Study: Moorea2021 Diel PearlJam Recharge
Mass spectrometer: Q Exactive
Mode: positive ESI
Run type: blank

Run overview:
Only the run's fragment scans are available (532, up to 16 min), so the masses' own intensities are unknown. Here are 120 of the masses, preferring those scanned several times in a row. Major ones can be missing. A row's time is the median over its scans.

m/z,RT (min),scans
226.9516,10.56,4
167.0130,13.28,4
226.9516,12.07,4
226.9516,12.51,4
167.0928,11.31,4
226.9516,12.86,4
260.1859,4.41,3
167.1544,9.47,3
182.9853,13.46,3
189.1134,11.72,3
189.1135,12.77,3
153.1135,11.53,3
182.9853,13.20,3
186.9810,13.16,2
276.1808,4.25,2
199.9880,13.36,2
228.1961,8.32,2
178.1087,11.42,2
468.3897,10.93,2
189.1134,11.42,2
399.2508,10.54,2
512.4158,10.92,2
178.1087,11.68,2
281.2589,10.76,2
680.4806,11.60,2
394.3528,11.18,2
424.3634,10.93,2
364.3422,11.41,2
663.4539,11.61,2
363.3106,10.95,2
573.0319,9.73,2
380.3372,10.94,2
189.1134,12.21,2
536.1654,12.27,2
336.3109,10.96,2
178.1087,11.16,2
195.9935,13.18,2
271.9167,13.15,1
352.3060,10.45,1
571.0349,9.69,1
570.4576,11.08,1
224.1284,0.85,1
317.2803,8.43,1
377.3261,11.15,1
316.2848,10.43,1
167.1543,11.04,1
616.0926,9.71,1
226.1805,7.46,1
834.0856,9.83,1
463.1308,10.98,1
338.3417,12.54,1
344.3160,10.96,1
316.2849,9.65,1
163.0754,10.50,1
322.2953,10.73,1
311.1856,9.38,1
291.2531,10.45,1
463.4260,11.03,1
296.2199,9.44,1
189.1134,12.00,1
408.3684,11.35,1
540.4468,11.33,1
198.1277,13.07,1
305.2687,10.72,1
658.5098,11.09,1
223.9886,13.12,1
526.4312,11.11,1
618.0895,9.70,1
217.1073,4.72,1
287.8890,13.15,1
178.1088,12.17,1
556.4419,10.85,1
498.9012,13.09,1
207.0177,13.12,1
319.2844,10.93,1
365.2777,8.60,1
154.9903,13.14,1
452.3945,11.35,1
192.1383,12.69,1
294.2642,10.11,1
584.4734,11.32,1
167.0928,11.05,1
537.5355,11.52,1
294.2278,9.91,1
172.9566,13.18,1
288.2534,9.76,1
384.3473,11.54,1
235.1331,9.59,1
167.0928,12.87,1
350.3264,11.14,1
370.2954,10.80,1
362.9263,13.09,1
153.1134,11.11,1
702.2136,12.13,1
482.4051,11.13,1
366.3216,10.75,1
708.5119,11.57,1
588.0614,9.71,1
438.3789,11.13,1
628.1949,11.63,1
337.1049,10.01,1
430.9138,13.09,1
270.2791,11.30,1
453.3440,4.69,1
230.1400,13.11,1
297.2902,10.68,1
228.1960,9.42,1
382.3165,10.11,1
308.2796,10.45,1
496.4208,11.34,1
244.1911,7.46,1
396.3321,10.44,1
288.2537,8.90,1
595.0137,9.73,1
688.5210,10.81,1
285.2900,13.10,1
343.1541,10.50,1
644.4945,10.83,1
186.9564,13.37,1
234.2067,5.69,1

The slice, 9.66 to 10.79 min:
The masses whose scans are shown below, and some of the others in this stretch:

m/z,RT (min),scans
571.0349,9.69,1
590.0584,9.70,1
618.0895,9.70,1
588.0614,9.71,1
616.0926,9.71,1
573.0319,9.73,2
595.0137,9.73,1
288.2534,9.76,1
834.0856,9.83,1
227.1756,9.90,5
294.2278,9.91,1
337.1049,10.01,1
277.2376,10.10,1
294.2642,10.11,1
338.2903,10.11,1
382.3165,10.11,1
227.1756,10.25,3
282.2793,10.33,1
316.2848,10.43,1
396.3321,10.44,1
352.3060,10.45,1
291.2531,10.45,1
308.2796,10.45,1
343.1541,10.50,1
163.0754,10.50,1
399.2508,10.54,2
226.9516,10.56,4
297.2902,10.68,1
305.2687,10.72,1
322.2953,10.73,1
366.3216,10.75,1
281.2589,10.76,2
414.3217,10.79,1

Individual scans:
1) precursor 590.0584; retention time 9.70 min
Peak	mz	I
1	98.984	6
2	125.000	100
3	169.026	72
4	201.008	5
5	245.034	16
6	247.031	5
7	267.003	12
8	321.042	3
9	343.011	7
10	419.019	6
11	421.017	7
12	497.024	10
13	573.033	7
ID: Ion formula probably C16H36Cl4NO9P2+. (p = 0.69) Class: Organic phosphoric acids and derivatives. The selected precursor is its M+2 isotope peak.

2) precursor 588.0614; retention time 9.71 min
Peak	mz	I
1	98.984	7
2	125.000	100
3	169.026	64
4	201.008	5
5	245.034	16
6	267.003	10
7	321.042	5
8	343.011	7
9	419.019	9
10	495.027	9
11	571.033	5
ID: Ion formula probably C16H36Cl4NO9P2+. (p = 0.74). Class: Organic phosphoric acids and derivatives.
Candidates for C16H32Cl4O9P2 [M+NH4]+, with the chance of each:
CC(Cl)COP(=O)(OCCOCCOP(=O)(OCC(C)Cl)OCC(C)Cl)OCC(C)Cl: 0.18
CC(CCl)OP(=O)(OCCOCCOP(=O)(OC(C)CCl)OC(C)CCl)OC(C)CCl: 0.13
not listed: 0.69

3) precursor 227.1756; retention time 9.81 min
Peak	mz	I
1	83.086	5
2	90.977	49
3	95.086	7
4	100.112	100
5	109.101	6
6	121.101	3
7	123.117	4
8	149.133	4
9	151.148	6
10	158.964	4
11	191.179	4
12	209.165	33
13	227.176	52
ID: Ion C12H23N2O2+, likely [M+H]+ of C12H22N2O2; structure open. This scan alone may not settle the call. (p = 0.77).
Candidates for C12H22N2O2 [M+H]+, with the chance of each:
1,8-diazacyclotetradecane-2,7-dione, O=C1CCCCC(=O)NCCCCCCN1: 0.16
not listed: 0.84
Assigned peaks:
83.086 C6H11+ loss of C6H12N2O2
95.086 C7H11+ loss of C5H12N2O2
100.112 C6H14N+ loss of C6H9NO2
109.101 C8H13+ loss of C4H10N2O2
151.148 C11H19+ loss of CH4N2O2
209.165 C12H21N2O+ loss of H2O
227.176 C12H23N2O2+ (precursor)

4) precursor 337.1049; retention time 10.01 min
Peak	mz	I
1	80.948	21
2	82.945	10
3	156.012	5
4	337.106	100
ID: Ion formula probably C18H18NaO5+. This scan alone may not settle the call.

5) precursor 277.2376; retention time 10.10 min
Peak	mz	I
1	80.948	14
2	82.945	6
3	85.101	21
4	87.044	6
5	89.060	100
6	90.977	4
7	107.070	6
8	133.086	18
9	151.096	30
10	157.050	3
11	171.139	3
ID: Likely 2-[2-(2-nonoxyethoxy)ethoxy]ethanol, CCCCCCCCCOCCOCCOCCO (C15H32O4, [M+H]+). (p = 0.73).
Candidates for C15H32O4 [M+H]+, with the chance of each:
2-[2-(2-nonoxyethoxy)ethoxy]ethanol, CCCCCCCCCOCCOCCOCCO: 0.73
2-[2-[2-(2-methyloctoxy)ethoxy]ethoxy]ethanol, CCCCCCC(C)COCCOCCOCCO: 0.03
not listed: 0.24
Assigned peaks:
85.101 C6H13+ (piece *CCCCCC)
87.044 C4H7O2+
107.070 C4H11O3+ (piece *OCCOCCO)
151.096 C6H15O4+ (piece *OCCOCCOCCO)

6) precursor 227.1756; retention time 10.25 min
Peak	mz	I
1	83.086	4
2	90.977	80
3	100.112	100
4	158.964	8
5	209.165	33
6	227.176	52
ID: [M+H]+ of C12H22N2O2; best candidate, uncertain: 1,8-diazacyclotetradecane-2,7-dione, O=C1CCCCC(=O)NCCCCCCN1. (p = 0.65).
Candidates for C12H22N2O2 [M+H]+, with the chance of each:
1,8-diazacyclotetradecane-2,7-dione, O=C1CCCCC(=O)NCCCCCCN1: 0.65
not listed: 0.35
Assigned peaks:
83.086 C6H11+ loss of C6H12N2O2
100.112 C6H14N+ loss of C6H9NO2
209.165 C12H21N2O+ loss of H2O
227.176 C12H23N2O2+ (precursor)

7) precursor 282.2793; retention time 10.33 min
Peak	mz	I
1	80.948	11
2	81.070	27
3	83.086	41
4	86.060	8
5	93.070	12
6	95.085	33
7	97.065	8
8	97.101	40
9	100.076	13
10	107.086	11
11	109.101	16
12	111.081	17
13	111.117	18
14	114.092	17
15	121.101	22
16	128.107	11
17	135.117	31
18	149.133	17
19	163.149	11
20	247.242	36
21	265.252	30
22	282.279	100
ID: A weak lead: FA 18:1 amide, C18H35NO, [M+H]+. (p = 0.63).
Assigned peaks:
81.070 C6H9+
83.086 C6H11+ loss of C12H25NO
86.060 C4H8NO+ loss of C14H28
93.070 C7H9+
95.085 C7H11+ loss of C11H25NO
97.065 C6H9O+ loss of C12H27N
97.101 C7H13+ loss of C11H23NO
100.076 C5H10NO+ loss of C13H26
107.086 C8H11+
109.101 C8H13+ loss of C10H23NO
111.081 C7H11O+ loss of C11H25N
111.117 C8H15+ loss of C10H21NO
114.092 C6H12NO+ loss of C12H24
121.101 C9H13+
128.107 C7H14NO+ loss of C11H22
135.117 C10H15+
149.133 C11H17+
247.242 C18H31+ loss of H2O + NH3
265.252 C18H33O+ loss of NH3
282.279 C18H36NO+ (precursor)

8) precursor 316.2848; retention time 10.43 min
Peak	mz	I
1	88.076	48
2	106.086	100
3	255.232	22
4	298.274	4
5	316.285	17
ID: [M+H]+ of C18H37NO3; a weak lead is N,N-bis(2-hydroxyethyl)tetradecanamide, CCCCCCCCCCCCCC(=O)N(CCO)CCO or something close to it. (p = 0.55).
Assigned peaks:
88.076 C4H10NO+
106.086 C4H12NO2+
255.232 C16H31O2+ loss of C2H7NO
316.285 C18H38NO3+ (precursor)

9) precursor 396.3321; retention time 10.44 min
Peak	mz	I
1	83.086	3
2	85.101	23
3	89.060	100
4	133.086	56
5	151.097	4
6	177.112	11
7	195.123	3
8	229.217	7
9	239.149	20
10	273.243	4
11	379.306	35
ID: [M+NH4]+ of C20H42O6; a weak lead is 2-[2-[2-[2-(2-decoxyethoxy)ethoxy]ethoxy]ethoxy]ethanol, CCCCCCCCCCOCCOCCOCCOCCOCCO or something close to it. (p = 0.51). Class: Organooxygen compounds.
Assigned peaks:
85.101 C6H13+
89.060 C4H9O2+
133.086 C6H13O3+
177.112 C8H17O4+
239.149 C10H23O6+ loss of C10H23N
379.306 C20H43O6+ loss of NH3

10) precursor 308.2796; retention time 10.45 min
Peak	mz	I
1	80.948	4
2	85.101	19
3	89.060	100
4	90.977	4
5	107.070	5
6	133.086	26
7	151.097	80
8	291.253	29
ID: [M+NH4]+ of C16H34O4; a weak lead is 2-[2-(2-decoxyethoxy)ethoxy]ethanol, CCCCCCCCCCOCCOCCOCCO or something close to it. (p = 0.56). Class: Organooxygen compounds.
Assigned peaks:
85.101 C6H13+
107.070 C4H11O3+
151.097 C6H15O4+ loss of C10H23N
291.253 C16H35O4+ loss of NH3

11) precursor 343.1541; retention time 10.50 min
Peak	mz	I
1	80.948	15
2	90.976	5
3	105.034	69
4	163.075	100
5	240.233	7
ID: [M+H]+ of C20H22O5; best candidate, uncertain: Di(propylene glycol) dibenzoate, CC(COCC(C)OC(=O)c1ccccc1)OC(=O)c1ccccc1. (p = 0.59). Class: Benzene and substituted derivatives.
Candidates for C20H22O5 [M+H]+, with the chance of each:
Di(propylene glycol) dibenzoate, CC(COCC(C)OC(=O)c1ccccc1)OC(=O)c1ccccc1: 0.59
2-(2-benzoyloxypropoxy)propyl benzoate, CC(COC(=O)c1ccccc1)OCC(C)OC(=O)c1ccccc1: 0.11
3-(3-benzoyloxypropoxy)propyl benzoate, O=C(OCCCOCCCOC(=O)c1ccccc1)c1ccccc1: 0.10
2-(1-benzoyloxypropan-2-yloxy)propyl benzoate, CC(COC(=O)c1ccccc1)OC(C)COC(=O)c1ccccc1: 0.09
not listed: 0.11
Assigned peaks:
105.034 C7H5O+
163.075 C10H11O2+ loss of C10H12O3

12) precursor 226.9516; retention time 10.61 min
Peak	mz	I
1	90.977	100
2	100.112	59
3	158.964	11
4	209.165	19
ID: Reads as salt cluster ion. This scan alone may not settle the call. (p = 0.95)

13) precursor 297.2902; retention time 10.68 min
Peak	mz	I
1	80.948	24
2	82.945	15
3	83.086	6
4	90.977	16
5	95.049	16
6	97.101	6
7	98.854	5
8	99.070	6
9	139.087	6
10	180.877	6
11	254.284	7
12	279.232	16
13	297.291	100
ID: Composition C18H37N2O+; not identified further. This ion alone may not settle the call.

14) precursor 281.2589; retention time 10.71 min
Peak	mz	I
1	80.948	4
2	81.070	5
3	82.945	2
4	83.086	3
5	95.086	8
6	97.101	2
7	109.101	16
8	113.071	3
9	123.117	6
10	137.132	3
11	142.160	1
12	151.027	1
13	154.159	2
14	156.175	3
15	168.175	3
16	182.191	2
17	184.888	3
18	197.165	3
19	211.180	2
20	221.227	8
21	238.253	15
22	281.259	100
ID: Ion C17H33N2O+, likely [M+H]+ of C17H32N2O; structure open. (p = 0.86).
Assigned peaks:
81.070 C6H9+
83.086 C6H11+ loss of C11H22N2O
95.086 C7H11+ loss of C10H22N2O
97.101 C7H13+ loss of C10H20N2O
109.101 C8H13+ loss of C9H20N2O
113.071 C5H9N2O+ loss of C12H24
123.117 C9H15+ loss of C8H18N2O
137.132 C10H17+ loss of C7H16N2O
142.160 C9H20N+ loss of C8H13NO
154.159 C10H20N+ loss of C7H13NO
156.175 C10H22N+ loss of C7H11NO
168.175 C11H22N+ loss of C6H11NO
182.191 C12H24N+ loss of C5H9NO
197.165 C11H21N2O+ loss of C6H12
211.180 C12H23N2O+ loss of C5H10
221.227 C16H29+ loss of CH4N2O
238.253 C16H32N+ loss of HNCO
281.259 C17H33N2O+ (precursor)

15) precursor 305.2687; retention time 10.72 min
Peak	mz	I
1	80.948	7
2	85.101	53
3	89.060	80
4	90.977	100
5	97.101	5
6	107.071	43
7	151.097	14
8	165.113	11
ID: Composition C17H37O4+; not identified further. (p = 1.00).
Assigned peaks:
85.101 C6H13+
97.101 C7H13+
107.071 C4H11O3+ loss of C13H26O
151.097 C6H15O4+ loss of C11H22
165.113 C7H17O4+ loss of C10H20

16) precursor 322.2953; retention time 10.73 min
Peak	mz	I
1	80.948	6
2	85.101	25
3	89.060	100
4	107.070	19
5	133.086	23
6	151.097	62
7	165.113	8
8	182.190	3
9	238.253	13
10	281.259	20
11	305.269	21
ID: [M+NH4]+ of C17H36O4; a weak lead is 2-[2-(2-undecoxyethoxy)ethoxy]ethanol, CCCCCCCCCCCOCCOCCOCCO or something close to it. (p = 0.68).
Assigned peaks:
85.101 C6H13+
107.070 C4H11O3+
151.097 C6H15O4+ loss of C11H25N
165.113 C7H17O4+ loss of C10H23N
238.253 C16H32N+
305.269 C17H37O4+ loss of NH3

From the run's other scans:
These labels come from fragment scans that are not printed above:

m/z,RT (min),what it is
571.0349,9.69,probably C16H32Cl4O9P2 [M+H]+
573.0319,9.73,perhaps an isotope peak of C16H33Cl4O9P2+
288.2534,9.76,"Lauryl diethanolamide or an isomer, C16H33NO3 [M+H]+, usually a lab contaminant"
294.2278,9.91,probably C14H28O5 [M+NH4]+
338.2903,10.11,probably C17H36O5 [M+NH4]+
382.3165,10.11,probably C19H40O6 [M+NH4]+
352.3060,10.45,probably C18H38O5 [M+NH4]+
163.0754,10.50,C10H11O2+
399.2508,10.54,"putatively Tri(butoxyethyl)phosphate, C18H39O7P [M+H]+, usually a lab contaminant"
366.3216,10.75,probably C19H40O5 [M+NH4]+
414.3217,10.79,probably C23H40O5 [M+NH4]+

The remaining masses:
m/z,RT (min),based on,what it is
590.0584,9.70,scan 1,perhaps an isotope peak of C16H36Cl4NO9P2+
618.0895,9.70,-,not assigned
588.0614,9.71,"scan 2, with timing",probably [M+NH4]+ of the molecule that gives 571.0349 (C16H32Cl4O9P2)
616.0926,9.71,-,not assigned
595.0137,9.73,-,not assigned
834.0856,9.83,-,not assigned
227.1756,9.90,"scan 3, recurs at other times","probably C12H22N2O2 [M+H]+ (perhaps background, or a peak's tail)"
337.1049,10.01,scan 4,tentatively C18H18NaO5+
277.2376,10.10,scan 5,"likely 2-[2-(2-nonoxyethoxy)ethoxy]ethanol, C15H32O4 [M+H]+, usually a lab contaminant"
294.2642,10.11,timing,"probably [M+NH4]+ of the molecule that gives 277.2376 (likely 2-[2-(2-nonoxyethoxy)ethoxy]ethanol), usually a lab contaminant"
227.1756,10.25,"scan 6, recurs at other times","tentatively 1,8-diazacyclotetradecane-2,7-dione, C12H22N2O2 [M+H]+, usually a lab contaminant (perhaps background, or a peak's tail)"
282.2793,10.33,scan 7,"tentatively FA 18:1 amide, C18H35NO [M+H]+, usually a lab contaminant"
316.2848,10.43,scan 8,"tentatively N,N-bis(2-hydroxyethyl)tetradecanamide or an isomer, C18H37NO3 [M+H]+, usually a lab contaminant"
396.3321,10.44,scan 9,"tentatively 2-[2-[2-[2-(2-decoxyethoxy)ethoxy]ethoxy]ethoxy]ethanol or an isomer, C20H42O6 [M+NH4]+, usually a lab contaminant"
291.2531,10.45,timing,"probably [M+H]+ of the molecule that gives 308.2796 (tentatively 2-[2-(2-decoxyethoxy)ethoxy]ethanol or an isomer), usually a lab contaminant"
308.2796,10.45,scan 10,"tentatively 2-[2-(2-decoxyethoxy)ethoxy]ethanol or an isomer, C16H34O4 [M+NH4]+, usually a lab contaminant"
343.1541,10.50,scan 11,"tentatively Di(propylene glycol) dibenzoate, C20H22O5 [M+H]+, usually a lab contaminant"
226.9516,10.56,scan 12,probably a salt cluster ion
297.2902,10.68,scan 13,probably C18H37N2O+
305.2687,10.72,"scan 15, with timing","probably [M+H]+ of the molecule that gives 322.2953 (tentatively 2-[2-(2-undecoxyethoxy)ethoxy]ethanol or an isomer), usually a lab contaminant"
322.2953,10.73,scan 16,"tentatively 2-[2-(2-undecoxyethoxy)ethoxy]ethanol or an isomer, C17H36O4 [M+NH4]+, usually a lab contaminant"
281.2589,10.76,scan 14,probably C17H32N2O [M+H]+

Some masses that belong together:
- At 9.69 min, 2 masses probably come from one molecule, C16H32Cl4O9P2: 571.0349 [M+H]+ and 588.0614 [M+NH4]+.
- At 10.10 min, 2 masses probably come from one molecule, likely 2-[2-(2-nonoxyethoxy)ethoxy]ethanol (C15H32O4), usually a lab contaminant: 277.2376 [M+H]+ and 294.2642 [M+NH4]+.
- At 10.45 min, 2 masses probably come from one molecule, tentatively 2-[2-(2-decoxyethoxy)ethoxy]ethanol or an isomer (C16H34O4), usually a lab contaminant: 308.2796 [M+NH4]+ and 291.2531 [M+H]+.
- At 10.73 min, 2 masses probably come from one molecule, tentatively 2-[2-(2-undecoxyethoxy)ethoxy]ethanol or an isomer (C17H36O4), usually a lab contaminant: 322.2953 [M+NH4]+ and 305.2687 [M+H]+.